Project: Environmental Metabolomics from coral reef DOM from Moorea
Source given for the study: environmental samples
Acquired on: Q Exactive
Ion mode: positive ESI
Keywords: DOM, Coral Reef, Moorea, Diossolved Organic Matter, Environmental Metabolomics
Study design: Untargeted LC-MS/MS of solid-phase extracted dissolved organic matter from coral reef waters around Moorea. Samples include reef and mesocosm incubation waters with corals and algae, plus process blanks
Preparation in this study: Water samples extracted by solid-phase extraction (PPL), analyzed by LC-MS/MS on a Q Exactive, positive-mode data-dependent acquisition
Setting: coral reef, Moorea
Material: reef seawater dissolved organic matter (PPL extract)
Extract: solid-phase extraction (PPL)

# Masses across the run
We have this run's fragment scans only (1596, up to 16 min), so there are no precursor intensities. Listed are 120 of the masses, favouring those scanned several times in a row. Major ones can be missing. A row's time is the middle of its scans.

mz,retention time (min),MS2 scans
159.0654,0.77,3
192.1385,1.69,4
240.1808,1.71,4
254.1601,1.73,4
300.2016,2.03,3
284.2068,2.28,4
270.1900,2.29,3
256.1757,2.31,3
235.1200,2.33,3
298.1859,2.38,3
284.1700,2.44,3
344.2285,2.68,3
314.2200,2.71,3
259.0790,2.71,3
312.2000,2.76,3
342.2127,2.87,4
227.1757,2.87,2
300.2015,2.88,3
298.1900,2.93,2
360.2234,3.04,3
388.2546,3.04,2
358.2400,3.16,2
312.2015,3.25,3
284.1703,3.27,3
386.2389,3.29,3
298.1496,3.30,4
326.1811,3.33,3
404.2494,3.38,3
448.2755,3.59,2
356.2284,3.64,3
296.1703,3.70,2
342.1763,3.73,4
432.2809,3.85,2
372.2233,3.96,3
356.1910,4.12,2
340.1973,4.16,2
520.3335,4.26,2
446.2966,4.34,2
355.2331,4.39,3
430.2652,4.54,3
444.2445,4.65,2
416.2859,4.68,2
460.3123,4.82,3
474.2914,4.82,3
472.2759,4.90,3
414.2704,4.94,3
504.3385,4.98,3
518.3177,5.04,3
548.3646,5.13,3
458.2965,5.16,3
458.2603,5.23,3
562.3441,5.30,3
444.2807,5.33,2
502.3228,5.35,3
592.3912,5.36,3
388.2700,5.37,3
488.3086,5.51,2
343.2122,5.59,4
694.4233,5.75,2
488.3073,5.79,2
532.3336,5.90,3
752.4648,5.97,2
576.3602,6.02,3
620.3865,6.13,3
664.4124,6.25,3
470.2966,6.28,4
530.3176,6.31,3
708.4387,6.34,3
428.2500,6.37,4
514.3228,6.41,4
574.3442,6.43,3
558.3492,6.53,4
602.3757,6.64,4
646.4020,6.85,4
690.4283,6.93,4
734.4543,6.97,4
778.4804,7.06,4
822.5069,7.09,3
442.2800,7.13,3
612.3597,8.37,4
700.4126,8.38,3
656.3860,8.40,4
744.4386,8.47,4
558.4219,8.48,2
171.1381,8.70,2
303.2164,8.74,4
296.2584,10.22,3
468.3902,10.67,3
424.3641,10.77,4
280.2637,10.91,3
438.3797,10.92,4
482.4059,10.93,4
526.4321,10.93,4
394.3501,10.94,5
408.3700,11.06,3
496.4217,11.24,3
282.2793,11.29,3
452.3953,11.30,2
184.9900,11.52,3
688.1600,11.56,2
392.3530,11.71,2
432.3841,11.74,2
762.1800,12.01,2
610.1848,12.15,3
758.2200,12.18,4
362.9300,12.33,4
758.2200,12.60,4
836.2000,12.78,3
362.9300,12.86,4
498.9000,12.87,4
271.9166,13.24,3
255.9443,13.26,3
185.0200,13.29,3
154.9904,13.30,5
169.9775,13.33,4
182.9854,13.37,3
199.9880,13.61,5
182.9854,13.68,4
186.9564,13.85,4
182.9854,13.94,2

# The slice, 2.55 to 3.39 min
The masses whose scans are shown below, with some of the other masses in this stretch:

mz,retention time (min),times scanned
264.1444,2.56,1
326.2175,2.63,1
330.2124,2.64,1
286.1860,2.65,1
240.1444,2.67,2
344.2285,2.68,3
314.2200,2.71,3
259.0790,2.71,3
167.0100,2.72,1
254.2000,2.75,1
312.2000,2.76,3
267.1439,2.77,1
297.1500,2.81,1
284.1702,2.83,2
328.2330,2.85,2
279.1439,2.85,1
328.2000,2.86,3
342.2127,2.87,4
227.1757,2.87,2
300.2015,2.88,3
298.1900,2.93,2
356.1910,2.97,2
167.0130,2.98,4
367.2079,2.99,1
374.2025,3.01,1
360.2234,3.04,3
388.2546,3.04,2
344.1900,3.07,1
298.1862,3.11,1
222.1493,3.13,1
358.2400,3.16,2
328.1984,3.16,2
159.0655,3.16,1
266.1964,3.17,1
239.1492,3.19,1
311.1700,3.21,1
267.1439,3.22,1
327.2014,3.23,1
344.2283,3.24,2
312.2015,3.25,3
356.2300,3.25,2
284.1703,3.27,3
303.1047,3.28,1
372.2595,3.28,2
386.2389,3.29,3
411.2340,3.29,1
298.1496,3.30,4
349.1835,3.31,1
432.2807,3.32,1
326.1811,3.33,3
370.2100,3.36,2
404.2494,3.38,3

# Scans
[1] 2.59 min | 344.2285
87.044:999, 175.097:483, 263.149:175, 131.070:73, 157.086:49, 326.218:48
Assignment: Tentatively heptaethylene glycol, OCCOCCOCCOCCOCCOCCOCCO (C14H30O8, [M+NH4]+). Estimated probability 0.67.
Fragment ions: 326.218 C14H32NO7+ (H2O lost); 263.149 C12H23O6+; 175.097 C8H15O4+; 157.086 C8H13O3+; 131.070 C6H11O3+; 87.044 C4H7O2+
Chance of each structure for C14H30O8 [M+NH4]+: heptaethylene glycol, OCCOCCOCCOCCOCCOCCOCCO, p=67%; something else, p=33%

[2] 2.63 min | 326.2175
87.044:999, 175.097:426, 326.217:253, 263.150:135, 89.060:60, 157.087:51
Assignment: Ion C14H32NO7+, likely [M+NH4]+ of C14H28O7; structure open. Estimated probability 0.89.
Fragment ions: 326.217 C14H32NO7+ (precursor); 263.150 C12H23O6+; 175.097 C8H15O4+; 157.087 C8H13O3+; 89.060 C4H9O2+; 87.044 C4H7O2+
Chance of each structure for C14H28O7 [M+NH4]+: CCOCCOCCOCCOCCOCCOC(C)=O, p=13%; CCOC(COCCOCCOCCOC(C)=O)OCC (in silico), p=4%; 21-Crown-7, C1COCCOCCOCCOCCOCCOCCO1, p=3%; something else, p=80%

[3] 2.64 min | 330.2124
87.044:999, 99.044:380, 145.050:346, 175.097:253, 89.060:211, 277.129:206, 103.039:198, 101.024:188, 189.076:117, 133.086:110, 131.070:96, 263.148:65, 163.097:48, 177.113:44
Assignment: Ion C13H32NO8+, likely [M+NH4]+ of C13H28O8; structure open. Estimated probability 0.80. Likely class: Organooxygen compounds.
Fragment ions: 175.097 C8H15O4+; 163.097 C7H15O4+; 145.050 C6H9O4+; 131.070 C6H11O3+; 103.039 C4H7O3+; 101.024 C4H5O3+; 99.044 C5H7O2+; 89.060 C4H9O2+; 87.044 C4H7O2+
Chance of each structure for C13H28O8 [M+NH4]+: COC(O)COCCOCCOCCOCCOCCO, p=34%; something else, p=66%

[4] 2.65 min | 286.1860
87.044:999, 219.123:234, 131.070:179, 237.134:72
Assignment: Ion C11H28NO7+, likely [M+NH4]+ of C11H24O7; structure open. Estimated probability 0.71.
Fragment ions: 237.134 C10H21O6+; 219.123 C10H19O5+; 131.070 C6H11O3+; 87.044 C4H7O2+
Chance of each structure for C11H24O7 [M+NH4]+: COC(O)COCCOCCOCCOCCO, p=15%; something else, p=85%

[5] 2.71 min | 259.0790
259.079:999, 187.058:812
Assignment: Best ion formula, uncertain: C9H16NaO7+. This ion alone may not settle the call. Estimated probability 0.77.
Fragment ions: 259.079 C9H16NaO7+ (precursor); 187.058 C6H12NaO5+ (C3H4O2 lost)

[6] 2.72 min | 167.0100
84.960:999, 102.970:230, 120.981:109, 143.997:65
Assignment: Probably not a sample metabolite as such: calcium adduct ion, CaC3H8N2O2Na+. Estimated probability 0.86.

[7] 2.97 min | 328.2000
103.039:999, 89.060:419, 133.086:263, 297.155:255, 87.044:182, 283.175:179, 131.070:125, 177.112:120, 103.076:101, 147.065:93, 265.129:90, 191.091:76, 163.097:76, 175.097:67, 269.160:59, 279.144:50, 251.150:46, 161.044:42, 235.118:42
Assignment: Low-mass fragments fit 163.097 C7H15O4+, 103.076 C5H11O2+, 103.039 C4H7O3+, 89.060 C4H9O2+, 87.044 C4H7O2+. No confident formula. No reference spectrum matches.

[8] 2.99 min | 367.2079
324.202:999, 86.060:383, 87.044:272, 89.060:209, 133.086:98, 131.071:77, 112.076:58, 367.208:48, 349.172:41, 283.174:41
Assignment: Precursor loses HNCO to 324.202. Tentative formulas, best first: C15H31N2O8+, score 0.62. Assuming C15H31N2O8+: fragment formulas: 324.202 C14H30NO7+, 131.071 C6H11O3+, 112.076 C6H10NO+, 89.060 C4H9O2+, 87.044 C4H7O2+, 86.060 C4H8NO+. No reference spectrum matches.

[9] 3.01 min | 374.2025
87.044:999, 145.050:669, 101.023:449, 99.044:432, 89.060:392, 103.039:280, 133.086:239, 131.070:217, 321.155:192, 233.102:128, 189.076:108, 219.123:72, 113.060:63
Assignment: Best ion formula, uncertain: C14H32NO10+. Estimated probability 0.61.
Fragment ions: 321.155 C14H25O8+ (2 H2O + NH3 lost); 189.076 C8H13O5+; 145.050 C6H9O4+; 131.070 C6H11O3+; 113.060 C6H9O2+; 103.039 C4H7O3+; 101.023 C4H5O3+; 99.044 C5H7O2+; 89.060 C4H9O2+; 87.044 C4H7O2+

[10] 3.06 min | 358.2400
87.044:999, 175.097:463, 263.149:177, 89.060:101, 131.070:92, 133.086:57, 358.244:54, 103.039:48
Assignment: Low-mass fragments fit 131.070 C6H11O3+, 89.060 C4H9O2+, 87.044 C4H7O2+. No confident formula. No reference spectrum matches.

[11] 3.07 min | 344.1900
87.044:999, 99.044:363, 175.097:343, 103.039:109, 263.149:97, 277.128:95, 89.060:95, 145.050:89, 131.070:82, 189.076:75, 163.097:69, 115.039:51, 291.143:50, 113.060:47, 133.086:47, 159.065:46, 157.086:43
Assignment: Low-mass fragments fit 145.050 C6H9O4+, 131.070 C6H11O3+, 115.039 C5H7O3+, 103.039 C4H7O3+, 99.044 C5H7O2+, 89.060 C4H9O2+, 87.044 C4H7O2+. Tentative formulas, best first: C17H30NO4S+, score 0.26. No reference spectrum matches.

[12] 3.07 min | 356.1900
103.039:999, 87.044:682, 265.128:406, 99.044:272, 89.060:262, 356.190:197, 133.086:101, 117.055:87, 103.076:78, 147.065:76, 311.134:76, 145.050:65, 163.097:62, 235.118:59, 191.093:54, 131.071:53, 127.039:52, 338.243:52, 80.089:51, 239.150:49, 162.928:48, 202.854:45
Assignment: Ion C14H30NO9+, likely [M+NH4]+ of C14H26O9; structure open. Estimated probability 0.95.
Fragment ions: 356.190 C14H30NO9+ (precursor); 311.134 C12H23O9+ (C2H7N lost); 265.128 C11H21O7+ (C3H9NO2 lost); 239.150 C10H23O6+; 235.118 C10H19O6+; 163.097 C7H15O4+; 147.065 C6H11O4+; 145.050 C6H9O4+; 131.071 C6H11O3+; 127.039 C6H7O3+; 117.055 C5H9O3+; 103.076 C5H11O2+; 103.039 C4H7O3+; 99.044 C5H7O2+; 89.060 C4H9O2+; 87.044 C4H7O2+
Chance of each structure for C14H26O9 [M+NH4]+: CCOC(=O)COCCOCCOCCOCCOCC(=O)O, p=12%; COC(=O)CCOCCOCCOCCOCCOCC(=O)O, p=6%; something else, p=82%

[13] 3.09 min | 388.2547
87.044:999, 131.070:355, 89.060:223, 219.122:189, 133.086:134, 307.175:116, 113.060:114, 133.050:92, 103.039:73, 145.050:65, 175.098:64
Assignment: Tentatively Octaethylene glycol, OCCOCCOCCOCCOCCOCCOCCOCCO or a related isomer (C16H34O9, [M+NH4]+). Estimated probability 0.65. Likely class: Organooxygen compounds.
Fragment ions: 307.175 C14H27O7+; 175.098 C8H15O4+; 145.050 C6H9O4+; 133.050 C5H9O4+; 131.070 C6H11O3+; 113.060 C6H9O2+; 103.039 C4H7O3+; 89.060 C4H9O2+; 87.044 C4H7O2+
Chance of each structure for C16H34O9 [M+NH4]+: Octaethylene glycol, OCCOCCOCCOCCOCCOCCOCCOCCO, p=32%; something else, p=68%

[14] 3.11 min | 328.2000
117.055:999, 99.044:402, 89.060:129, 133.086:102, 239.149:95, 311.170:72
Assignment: Low-mass fragments fit 117.055 C5H9O3+, 99.044 C5H7O2+, 89.060 C4H9O2+. Tentative formulas, best first: C14H31KN3O3+, score 0.08. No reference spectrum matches.

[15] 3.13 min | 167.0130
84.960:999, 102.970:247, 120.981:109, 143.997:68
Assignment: Reads as inorganic or metal-containing ion. Estimated probability 0.80.

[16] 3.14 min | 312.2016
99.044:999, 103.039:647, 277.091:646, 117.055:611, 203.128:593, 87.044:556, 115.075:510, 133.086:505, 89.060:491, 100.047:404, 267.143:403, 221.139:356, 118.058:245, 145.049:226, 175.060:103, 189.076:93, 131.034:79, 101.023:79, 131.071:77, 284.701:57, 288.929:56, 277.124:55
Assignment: Ion C13H30NO7+, likely [M+NH4]+ of C13H26O7; structure open. This scan alone may not settle the call. Estimated probability 0.82.
Fragment ions: 221.139 C10H21O5+ (C3H9NO2 lost); 203.128 C10H19O4+; 145.049 C6H9O4+; 131.071 C6H11O3+; 131.034 C5H7O4+; 117.055 C5H9O3+; 115.075 C6H11O2+; 103.039 C4H7O3+; 101.023 C4H5O3+; 99.044 C5H7O2+; 89.060 C4H9O2+; 87.044 C4H7O2+

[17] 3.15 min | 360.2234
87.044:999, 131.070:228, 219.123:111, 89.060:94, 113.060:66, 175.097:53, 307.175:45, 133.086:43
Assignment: Best ion formula, uncertain: C14H34NO9+. This ion alone may not settle the call. Estimated probability 0.79.
Fragment ions: 307.175 C14H27O7+ (2 H2O + NH3 lost); 175.097 C8H15O4+; 131.070 C6H11O3+; 113.060 C6H9O2+; 89.060 C4H9O2+; 87.044 C4H7O2+

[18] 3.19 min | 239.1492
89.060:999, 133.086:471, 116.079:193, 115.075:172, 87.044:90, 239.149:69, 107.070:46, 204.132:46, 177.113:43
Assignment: [M+H]+ of C10H22O6: pentaethylene glycol, OCCOCCOCCOCCOCCO. Estimated probability 0.98. Likely class: Organooxygen compounds.
Fragment ions: 239.149 C10H23O6+ (precursor); 115.075 C6H11O2+; 107.070 C4H11O3+ (piece *OCCOCCO); 89.060 C4H9O2+ (piece *CCOCCO); 87.044 C4H7O2+
Chance of each structure for C10H22O6 [M+H]+: pentaethylene glycol, OCCOCCOCCOCCOCCO, p=98%; something else, p=2%

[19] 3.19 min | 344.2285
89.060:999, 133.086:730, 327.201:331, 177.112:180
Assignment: [M+NH4]+ of C14H30O8: heptaethylene glycol, OCCOCCOCCOCCOCCOCCOCCO. Estimated probability 0.96. Likely class: Organooxygen compounds.
Fragment ions: 327.201 C14H31O8+ (NH3 lost); 89.060 C4H9O2+ (piece *CCOCCO)
Chance of each structure for C14H30O8 [M+NH4]+: heptaethylene glycol, OCCOCCOCCOCCOCCOCCOCCO, p=96%; something else, p=4%

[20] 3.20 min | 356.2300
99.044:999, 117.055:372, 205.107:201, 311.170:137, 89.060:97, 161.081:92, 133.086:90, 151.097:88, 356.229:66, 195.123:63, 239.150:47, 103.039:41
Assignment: Low-mass fragments fit 151.097 C6H15O4+, 117.055 C5H9O3+, 99.044 C5H7O2+, 89.060 C4H9O2+. No confident formula. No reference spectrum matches.

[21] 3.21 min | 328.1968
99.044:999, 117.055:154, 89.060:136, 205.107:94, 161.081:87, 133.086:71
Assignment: Tentatively O=C(O)CCOCCOCCOCCOCCOCCO (C13H26O8, [M+NH4]+). Estimated probability 0.58. Likely class: Carboxylic acids and derivatives.
Fragment ions: 161.081 C7H13O4+; 117.055 C5H9O3+; 99.044 C5H7O2+; 89.060 C4H9O2+
Chance of each structure for C13H26O8 [M+NH4]+: O=C(O)CCOCCOCCOCCOCCOCCO, p=58%; something else, p=42%

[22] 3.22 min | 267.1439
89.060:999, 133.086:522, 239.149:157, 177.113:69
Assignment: The ion is C11H23O7+. Estimated probability 1.00.
Fragment ions: 239.149 C10H23O6+ (CO lost); 89.060 C4H9O2+

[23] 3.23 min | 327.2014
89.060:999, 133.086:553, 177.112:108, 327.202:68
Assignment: Comes out with scan 19, and the two masses fit one molecule, C14H30O8, as [M+NH4]+ there and [M+H]+ here. That would make the ion C14H31O8+.
Fragment ions: 327.202 C14H31O8+ (precursor); 89.060 C4H9O2+

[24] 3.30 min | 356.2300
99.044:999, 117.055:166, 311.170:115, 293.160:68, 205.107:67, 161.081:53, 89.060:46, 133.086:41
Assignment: Low-mass fragments fit 117.055 C5H9O3+, 99.044 C5H7O2+. No confident formula. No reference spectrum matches.

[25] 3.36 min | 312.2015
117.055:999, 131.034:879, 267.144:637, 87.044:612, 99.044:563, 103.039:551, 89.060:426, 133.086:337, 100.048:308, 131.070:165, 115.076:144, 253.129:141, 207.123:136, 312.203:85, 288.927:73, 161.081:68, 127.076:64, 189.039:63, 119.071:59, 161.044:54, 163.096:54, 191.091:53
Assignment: Ion C13H30NO7+, likely [M+NH4]+ of C13H26O7; structure open. This scan alone may not settle the call. Estimated probability 0.91.
Fragment ions: 312.203 C13H30NO7+ (precursor); 267.144 C11H23O7+ (C2H7N lost); 253.129 C10H21O7+ (C3H9N lost); 207.123 C9H19O5+; 163.096 C7H15O4+; 161.081 C7H13O4+; 161.044 C6H9O5+; 131.070 C6H11O3+; 131.034 C5H7O4+; 127.076 C7H11O2+; 119.071 C5H11O3+; 117.055 C5H9O3+; 115.076 C6H11O2+; 103.039 C4H7O3+; 99.044 C5H7O2+; 89.060 C4H9O2+; 87.044 C4H7O2+
Chance of each structure for C13H26O7 [M+NH4]+: CCOCCOCCOCCOCCOCC(=O)OC, p=10%; something else, p=90%

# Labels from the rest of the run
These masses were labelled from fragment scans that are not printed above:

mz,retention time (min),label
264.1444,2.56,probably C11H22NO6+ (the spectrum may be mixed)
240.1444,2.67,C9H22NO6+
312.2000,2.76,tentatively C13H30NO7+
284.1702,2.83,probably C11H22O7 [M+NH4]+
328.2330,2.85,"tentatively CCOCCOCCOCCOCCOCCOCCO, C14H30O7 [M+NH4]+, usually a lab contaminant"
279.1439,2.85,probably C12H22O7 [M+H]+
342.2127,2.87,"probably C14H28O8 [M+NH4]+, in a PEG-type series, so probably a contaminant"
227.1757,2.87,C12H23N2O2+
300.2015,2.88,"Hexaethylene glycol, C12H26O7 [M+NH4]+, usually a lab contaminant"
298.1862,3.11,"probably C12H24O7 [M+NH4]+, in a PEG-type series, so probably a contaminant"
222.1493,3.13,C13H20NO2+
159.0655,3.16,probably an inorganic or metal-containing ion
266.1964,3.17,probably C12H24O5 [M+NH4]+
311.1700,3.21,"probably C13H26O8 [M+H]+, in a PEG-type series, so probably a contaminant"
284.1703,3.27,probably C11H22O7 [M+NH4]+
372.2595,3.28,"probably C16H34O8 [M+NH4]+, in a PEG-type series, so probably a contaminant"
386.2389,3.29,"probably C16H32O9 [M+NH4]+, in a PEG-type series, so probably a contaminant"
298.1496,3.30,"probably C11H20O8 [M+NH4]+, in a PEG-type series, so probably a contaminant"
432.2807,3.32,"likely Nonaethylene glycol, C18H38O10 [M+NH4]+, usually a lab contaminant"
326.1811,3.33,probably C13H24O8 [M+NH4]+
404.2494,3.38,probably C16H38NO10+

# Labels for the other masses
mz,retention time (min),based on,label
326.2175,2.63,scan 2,probably C14H28O7 [M+NH4]+
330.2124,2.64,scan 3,probably C13H28O8 [M+NH4]+
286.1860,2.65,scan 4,probably C11H24O7 [M+NH4]+
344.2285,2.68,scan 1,"tentatively heptaethylene glycol, C14H30O8 [M+NH4]+, usually a lab contaminant"
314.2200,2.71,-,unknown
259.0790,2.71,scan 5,tentatively C9H16NaO7+
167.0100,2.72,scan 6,probably a calcium adduct ion
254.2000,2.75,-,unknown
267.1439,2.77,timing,probably [M+H]+ of the molecule that gives 284.1702 (C11H22O7)
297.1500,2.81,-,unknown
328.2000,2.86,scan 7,unknown
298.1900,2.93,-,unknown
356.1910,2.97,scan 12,probably C14H26O9 [M+NH4]+
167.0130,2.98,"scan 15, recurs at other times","probably an inorganic or metal-containing ion (perhaps background, or a peak's tail)"
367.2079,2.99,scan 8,unknown
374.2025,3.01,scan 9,tentatively C14H32NO10+
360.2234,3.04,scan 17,tentatively C14H34NO9+
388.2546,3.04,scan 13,"tentatively Octaethylene glycol or an isomer, C16H34O9 [M+NH4]+, usually a lab contaminant"
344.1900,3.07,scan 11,unknown
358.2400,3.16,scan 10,unknown
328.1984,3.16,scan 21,"tentatively O=C(O)CCOCCOCCOCCOCCOCCO, C13H26O8 [M+NH4]+, usually a lab contaminant"
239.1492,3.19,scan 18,"pentaethylene glycol, C10H22O6 [M+H]+, usually a lab contaminant"
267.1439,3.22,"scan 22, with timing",probably [M+H]+ of the molecule that gives 284.1703 (C11H22O7)
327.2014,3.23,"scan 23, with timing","probably [M+H]+ of the molecule that gives 344.2283 (heptaethylene glycol), usually a lab contaminant"
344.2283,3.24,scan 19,"heptaethylene glycol, C14H30O8 [M+NH4]+, usually a lab contaminant"
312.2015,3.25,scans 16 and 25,"probably C13H26O7 [M+NH4]+, in a PEG-type series, so probably a contaminant"
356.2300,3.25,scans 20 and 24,unknown
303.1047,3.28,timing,"probably [M+Na]+ of the molecule that gives 298.1496 (C11H20O8), in a PEG-type series, so probably a contaminant"
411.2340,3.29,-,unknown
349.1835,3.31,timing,"probably [M+Na]+ of the molecule that gives 344.2283 (heptaethylene glycol), usually a lab contaminant"
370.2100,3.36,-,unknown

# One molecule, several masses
- At 2.83 min, 2 masses probably come from one molecule, C11H22O7: 284.1702 [M+NH4]+ and 267.1439 [M+H]+.
- At 3.24 min, 3 masses probably come from one molecule, heptaethylene glycol (C14H30O8), usually a lab contaminant: 344.2283 [M+NH4]+, 327.2014 [M+H]+ and 349.1835 [M+Na]+.
- At 3.27 min, 2 masses probably come from one molecule, C11H22O7: 284.1703 [M+NH4]+ and 267.1439 [M+H]+.
- At 3.30 min, 2 masses probably come from one molecule, C11H20O8, in a PEG-type series, so probably a contaminant: 298.1496 [M+NH4]+ and 303.1047 [M+Na]+.